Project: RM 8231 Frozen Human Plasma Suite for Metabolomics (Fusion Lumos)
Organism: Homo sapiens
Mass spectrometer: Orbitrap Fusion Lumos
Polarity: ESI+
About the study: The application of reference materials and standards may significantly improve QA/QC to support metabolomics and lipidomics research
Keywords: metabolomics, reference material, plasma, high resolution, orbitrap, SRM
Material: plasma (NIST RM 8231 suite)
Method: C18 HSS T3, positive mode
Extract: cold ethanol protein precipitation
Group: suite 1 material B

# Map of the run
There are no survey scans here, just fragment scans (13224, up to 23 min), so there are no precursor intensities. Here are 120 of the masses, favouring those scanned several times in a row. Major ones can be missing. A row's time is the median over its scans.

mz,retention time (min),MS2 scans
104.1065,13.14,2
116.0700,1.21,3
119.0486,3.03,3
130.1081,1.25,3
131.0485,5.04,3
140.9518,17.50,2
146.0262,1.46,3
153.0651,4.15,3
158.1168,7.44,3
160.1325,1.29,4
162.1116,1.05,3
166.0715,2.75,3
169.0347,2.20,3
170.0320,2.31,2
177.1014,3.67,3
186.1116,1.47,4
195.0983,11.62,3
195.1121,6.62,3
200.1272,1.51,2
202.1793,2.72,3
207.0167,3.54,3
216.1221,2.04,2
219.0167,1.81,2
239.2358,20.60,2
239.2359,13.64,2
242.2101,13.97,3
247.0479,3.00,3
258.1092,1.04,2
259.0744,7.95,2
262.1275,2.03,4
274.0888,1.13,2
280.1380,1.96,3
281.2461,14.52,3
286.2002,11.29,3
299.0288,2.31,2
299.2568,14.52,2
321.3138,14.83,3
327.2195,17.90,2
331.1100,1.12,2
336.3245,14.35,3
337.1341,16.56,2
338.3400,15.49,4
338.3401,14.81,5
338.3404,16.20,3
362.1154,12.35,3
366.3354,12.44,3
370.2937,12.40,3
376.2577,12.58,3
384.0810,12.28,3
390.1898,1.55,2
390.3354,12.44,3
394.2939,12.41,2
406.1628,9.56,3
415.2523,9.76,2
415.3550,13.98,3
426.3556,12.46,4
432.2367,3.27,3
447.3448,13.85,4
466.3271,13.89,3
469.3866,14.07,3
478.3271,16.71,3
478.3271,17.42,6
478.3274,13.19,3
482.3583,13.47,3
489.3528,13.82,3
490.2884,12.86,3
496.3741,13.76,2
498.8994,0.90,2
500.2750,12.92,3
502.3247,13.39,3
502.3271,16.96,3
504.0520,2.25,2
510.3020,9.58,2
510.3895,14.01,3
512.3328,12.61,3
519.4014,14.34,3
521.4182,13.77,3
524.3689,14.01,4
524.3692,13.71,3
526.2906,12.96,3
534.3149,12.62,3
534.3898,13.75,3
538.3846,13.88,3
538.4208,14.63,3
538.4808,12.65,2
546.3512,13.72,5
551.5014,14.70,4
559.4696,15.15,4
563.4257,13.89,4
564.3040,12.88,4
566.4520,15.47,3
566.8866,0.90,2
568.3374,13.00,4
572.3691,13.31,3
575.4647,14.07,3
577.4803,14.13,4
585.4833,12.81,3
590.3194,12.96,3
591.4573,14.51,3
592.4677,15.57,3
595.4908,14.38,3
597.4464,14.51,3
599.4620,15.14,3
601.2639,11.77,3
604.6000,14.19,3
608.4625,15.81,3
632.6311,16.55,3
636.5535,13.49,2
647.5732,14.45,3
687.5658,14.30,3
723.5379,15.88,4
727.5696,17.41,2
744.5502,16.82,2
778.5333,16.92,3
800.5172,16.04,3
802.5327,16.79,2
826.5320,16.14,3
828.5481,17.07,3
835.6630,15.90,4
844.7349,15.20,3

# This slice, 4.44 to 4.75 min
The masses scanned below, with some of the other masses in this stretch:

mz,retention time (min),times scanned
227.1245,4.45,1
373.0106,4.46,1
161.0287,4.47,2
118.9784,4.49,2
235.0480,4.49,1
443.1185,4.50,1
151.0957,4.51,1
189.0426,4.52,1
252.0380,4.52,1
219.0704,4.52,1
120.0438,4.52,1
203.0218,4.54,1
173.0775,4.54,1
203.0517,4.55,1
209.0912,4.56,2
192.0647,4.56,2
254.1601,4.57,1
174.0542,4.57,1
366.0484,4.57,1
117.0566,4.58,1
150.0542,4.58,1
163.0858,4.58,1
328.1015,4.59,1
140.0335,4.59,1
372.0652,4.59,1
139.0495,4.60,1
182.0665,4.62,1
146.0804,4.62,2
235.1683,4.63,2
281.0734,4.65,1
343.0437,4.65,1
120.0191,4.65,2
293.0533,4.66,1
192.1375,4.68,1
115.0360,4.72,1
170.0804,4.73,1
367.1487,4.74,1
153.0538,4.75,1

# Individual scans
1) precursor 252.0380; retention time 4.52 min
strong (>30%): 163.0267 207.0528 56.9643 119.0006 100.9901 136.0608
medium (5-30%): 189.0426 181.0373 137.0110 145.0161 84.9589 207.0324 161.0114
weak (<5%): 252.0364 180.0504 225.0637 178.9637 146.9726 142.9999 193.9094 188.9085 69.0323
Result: Probably not a sample metabolite as such: calcium adduct ion, CaC6H14NO7+.

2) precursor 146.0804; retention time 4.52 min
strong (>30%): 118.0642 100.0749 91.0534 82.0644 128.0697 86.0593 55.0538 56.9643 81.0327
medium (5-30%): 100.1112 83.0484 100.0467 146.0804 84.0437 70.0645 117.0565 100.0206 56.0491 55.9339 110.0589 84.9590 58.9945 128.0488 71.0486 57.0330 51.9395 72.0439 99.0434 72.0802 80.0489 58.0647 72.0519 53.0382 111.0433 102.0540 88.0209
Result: Losses from the precursor: H2O to 128.0697, CH2O2 to 100.0749, C2H4O2 to 86.0593, CH2O2 + H2O to 82.0644. Fragments: 128.0697 C6H10NO2+, 100.0749 C5H10NO+, 86.0593 C4H8NO+, 82.0644 C5H8N+. Tentative composition C6H12NO3+.

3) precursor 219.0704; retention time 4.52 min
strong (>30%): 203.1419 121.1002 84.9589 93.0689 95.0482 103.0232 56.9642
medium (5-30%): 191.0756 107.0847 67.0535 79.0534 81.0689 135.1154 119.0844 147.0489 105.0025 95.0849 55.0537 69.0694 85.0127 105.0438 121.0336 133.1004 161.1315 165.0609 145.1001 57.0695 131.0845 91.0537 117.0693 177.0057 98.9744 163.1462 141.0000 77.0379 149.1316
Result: Losses from the precursor: CO to 191.0756. By mass alone: 145.1001 C11H13+, 105.0438 C6H5N2+. Formula: undetermined. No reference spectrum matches.

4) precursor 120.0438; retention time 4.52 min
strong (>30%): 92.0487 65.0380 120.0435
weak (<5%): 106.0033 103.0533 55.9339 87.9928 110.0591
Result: Losses from the precursor: CO to 92.0487. Peaks explained: 92.0487 C6H6N+, 65.0380 C5H5+. Likely 2-Aminobenzoic acid, Nc1ccccc1C(=O)O or a close isomer (C7H7NO2, [M+H-H2O]+).
Chance of each structure for C7H7NO2 [M+H-H2O]+: 0.47 2-Aminobenzoic acid, Nc1ccccc1C(=O)O; 0.53 none of these

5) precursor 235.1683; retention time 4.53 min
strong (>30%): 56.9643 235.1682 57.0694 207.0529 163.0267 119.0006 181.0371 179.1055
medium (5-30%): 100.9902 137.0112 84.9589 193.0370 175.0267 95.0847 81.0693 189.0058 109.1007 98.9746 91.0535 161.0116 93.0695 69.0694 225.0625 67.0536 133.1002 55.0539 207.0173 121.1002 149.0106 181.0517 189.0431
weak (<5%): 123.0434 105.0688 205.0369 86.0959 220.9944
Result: Losses from the precursor: C4H8 to 179.1055. The ion is C15H23O2+. A better scan would help confirm this. Some main peaks are unassigned, so the spectrum may be mixed.

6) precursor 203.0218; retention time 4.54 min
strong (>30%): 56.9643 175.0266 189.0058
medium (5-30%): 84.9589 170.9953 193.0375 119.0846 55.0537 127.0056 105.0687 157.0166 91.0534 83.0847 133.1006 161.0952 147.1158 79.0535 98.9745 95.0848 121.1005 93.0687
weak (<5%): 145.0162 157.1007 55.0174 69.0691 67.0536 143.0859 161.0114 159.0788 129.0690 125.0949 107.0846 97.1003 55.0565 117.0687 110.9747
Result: Probably not a sample metabolite as such: calcium adduct ion, CaC6H11O5+.

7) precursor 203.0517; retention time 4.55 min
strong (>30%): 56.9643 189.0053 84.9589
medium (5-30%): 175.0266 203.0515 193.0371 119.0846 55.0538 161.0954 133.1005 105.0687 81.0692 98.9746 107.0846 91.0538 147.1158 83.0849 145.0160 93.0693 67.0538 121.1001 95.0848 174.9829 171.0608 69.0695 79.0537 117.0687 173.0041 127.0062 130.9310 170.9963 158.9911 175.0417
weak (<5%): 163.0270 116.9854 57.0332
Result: Tentative composition C6H12NaO6+. The call may need more than this one scan. Some main peaks are unassigned, so the spectrum may be mixed.

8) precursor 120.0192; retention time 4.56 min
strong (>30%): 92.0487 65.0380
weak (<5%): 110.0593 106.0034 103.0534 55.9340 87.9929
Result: By mass alone: 65.0380 C5H5+. Formula: undetermined. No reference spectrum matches.

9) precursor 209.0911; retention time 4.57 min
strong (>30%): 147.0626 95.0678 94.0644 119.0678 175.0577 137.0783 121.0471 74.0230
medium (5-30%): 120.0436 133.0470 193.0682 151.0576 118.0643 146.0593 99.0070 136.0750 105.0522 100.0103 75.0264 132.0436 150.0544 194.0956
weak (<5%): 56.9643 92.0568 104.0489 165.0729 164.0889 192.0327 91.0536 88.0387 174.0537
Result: Assigned product ions: 94.0644 C6H8N+, 74.0230 C2H4NO2+. The ion is C10H13N2O3+. Some main peaks are unassigned, so the spectrum may be mixed.

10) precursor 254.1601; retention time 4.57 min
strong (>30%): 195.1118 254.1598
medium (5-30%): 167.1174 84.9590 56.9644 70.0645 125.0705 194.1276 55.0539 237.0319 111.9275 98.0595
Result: Assigned product ions: 195.1118 C10H15N2O2+, 167.1174 C9H15N2O+. [M+H]+ of C11H19N5O2; a weak lead is Verpacamide A, NC(N)=NCCCC1NC(=O)C2CCCN2C1=O or something close to it.

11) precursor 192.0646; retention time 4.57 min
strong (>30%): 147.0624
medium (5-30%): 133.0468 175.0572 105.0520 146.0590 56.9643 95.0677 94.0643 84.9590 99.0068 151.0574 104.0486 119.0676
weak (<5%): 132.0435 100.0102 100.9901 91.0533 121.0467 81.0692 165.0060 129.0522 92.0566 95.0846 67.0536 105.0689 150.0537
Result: Losses from the precursor: CH2O2 to 146.0590. Peaks explained: 146.0590 C9H8NO+, 132.0435 C8H6NO+, 104.0486 C7H6N+, 99.0068 C4H3O3+, 94.0643 C6H8N+. Tentative composition C10H10NO3+. Some main peaks are unassigned, so the spectrum may be mixed.

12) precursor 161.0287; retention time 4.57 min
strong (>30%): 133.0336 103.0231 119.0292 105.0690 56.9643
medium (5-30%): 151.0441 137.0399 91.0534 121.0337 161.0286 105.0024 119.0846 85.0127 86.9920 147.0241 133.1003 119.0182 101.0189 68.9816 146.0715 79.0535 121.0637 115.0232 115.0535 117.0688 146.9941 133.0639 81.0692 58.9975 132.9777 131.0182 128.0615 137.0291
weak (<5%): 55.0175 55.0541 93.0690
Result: Losses from the precursor: CO to 133.0336, C2H2O to 119.0182. By mass alone: 115.0535 C9H7+. Formula: undetermined. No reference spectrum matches.

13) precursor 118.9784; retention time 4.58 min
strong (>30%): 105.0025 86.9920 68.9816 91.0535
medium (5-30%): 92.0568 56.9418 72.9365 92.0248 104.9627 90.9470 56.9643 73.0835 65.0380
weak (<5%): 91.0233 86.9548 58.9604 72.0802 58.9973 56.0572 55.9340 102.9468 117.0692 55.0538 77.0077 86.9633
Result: Probably not a sample metabolite as such: iron adduct ion, FeC2H7O2+. A better scan would help confirm this.

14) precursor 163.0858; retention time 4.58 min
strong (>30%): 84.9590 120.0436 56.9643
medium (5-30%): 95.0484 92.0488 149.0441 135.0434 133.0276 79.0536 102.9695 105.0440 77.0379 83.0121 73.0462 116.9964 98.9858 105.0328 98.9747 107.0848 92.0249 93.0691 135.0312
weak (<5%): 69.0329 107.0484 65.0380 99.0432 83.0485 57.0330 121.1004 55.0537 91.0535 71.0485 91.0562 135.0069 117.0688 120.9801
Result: Fragments: 120.0436 C7H6NO+, 95.0484 C6H7O+, 92.0488 C6H6N+, 79.0536 C6H7+. Tentative composition C9H11N2O+. Some main peaks are unassigned, so the spectrum may be mixed.

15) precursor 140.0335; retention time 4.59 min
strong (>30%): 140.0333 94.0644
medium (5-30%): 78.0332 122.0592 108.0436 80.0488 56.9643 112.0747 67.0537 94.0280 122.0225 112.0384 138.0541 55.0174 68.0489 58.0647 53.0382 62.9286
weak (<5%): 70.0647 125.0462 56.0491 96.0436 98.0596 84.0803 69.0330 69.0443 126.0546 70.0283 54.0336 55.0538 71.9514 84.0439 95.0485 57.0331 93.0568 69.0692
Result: Losses from the precursor: H2O to 122.0225, CO to 112.0384, CH2O2 to 94.0280. Assigned ions: 122.0225 C6H4NO2+, 112.0384 C5H6NO2+, 94.0280 C5H4NO+, 78.0332 C5H4N+, 68.0489 C4H6N+, 55.0174 C3H3O+. Ion C6H6NO3+, likely [M+H]+ of C6H5NO3; structure open.

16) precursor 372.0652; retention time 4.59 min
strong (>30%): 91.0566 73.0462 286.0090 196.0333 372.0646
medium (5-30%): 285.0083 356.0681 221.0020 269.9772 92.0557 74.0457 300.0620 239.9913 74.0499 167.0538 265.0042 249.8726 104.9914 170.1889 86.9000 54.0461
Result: Losses from the precursor: C6H8O6 to 196.0333. By mass alone: 170.1889 C11H24N+. Formula: undetermined. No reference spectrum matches.

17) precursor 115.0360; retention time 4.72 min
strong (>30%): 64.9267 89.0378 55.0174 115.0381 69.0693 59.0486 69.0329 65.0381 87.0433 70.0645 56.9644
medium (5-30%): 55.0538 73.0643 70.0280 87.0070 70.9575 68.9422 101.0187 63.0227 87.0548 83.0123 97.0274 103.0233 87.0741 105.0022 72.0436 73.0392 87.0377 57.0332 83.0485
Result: By mass alone: 97.0274 C5H5O2+, 73.0392 C2H5N2O+, 70.0280 C3H4NO+, 59.0486 C3H7O+. Formula: undetermined. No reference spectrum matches.

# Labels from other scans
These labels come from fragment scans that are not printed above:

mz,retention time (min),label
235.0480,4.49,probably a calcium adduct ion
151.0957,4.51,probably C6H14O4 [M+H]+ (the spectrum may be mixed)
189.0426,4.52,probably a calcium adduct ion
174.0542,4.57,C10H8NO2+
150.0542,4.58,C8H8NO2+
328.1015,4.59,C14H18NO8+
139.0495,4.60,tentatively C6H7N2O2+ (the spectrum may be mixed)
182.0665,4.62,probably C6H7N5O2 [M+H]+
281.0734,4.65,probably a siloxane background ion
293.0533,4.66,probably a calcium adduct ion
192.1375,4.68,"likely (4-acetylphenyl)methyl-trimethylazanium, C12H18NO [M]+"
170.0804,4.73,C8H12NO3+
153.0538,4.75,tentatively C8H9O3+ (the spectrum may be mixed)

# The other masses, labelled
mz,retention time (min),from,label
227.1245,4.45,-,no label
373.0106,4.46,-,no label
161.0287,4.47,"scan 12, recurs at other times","no label (perhaps background, or a peak's tail)"
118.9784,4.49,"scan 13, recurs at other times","probably an iron adduct ion (perhaps background, or a peak's tail)"
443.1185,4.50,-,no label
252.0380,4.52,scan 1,probably a calcium adduct ion
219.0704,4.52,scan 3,no label
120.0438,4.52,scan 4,"likely 2-Aminobenzoic acid or an isomer, C7H7NO2 [M+H-H2O]+"
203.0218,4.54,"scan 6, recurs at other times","probably a calcium adduct ion (perhaps background, or a peak's tail)"
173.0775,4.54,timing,probably [M+Na]+ of the molecule that gives 151.0957 (C6H14O4)
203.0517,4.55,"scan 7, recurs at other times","tentatively C6H12NaO6+ (the spectrum may be mixed) (perhaps background, or a peak's tail)"
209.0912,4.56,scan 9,probably C10H13N2O3+ (the spectrum may be mixed)
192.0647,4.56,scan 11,tentatively C10H10NO3+ (the spectrum may be mixed)
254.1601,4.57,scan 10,"tentatively Verpacamide A or an isomer, C11H19N5O2 [M+H]+"
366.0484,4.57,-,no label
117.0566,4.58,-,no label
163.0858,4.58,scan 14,tentatively C9H11N2O+ (the spectrum may be mixed)
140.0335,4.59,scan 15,probably C6H5NO3 [M+H]+
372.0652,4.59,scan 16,no label
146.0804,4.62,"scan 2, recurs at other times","tentatively C6H12NO3+ (perhaps background, or a peak's tail)"
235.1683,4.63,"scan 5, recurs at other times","probably C15H23O2+ (the spectrum may be mixed) (perhaps background, or a peak's tail)"
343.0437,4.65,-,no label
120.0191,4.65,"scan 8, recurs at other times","no label (perhaps background, or a peak's tail)"
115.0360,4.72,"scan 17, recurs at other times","no label (perhaps background, or a peak's tail)"
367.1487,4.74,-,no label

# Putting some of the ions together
- At 4.51 min, 2 masses probably come from one molecule, C6H14O4: 151.0957 [M+H]+ and 173.0775 [M+Na]+.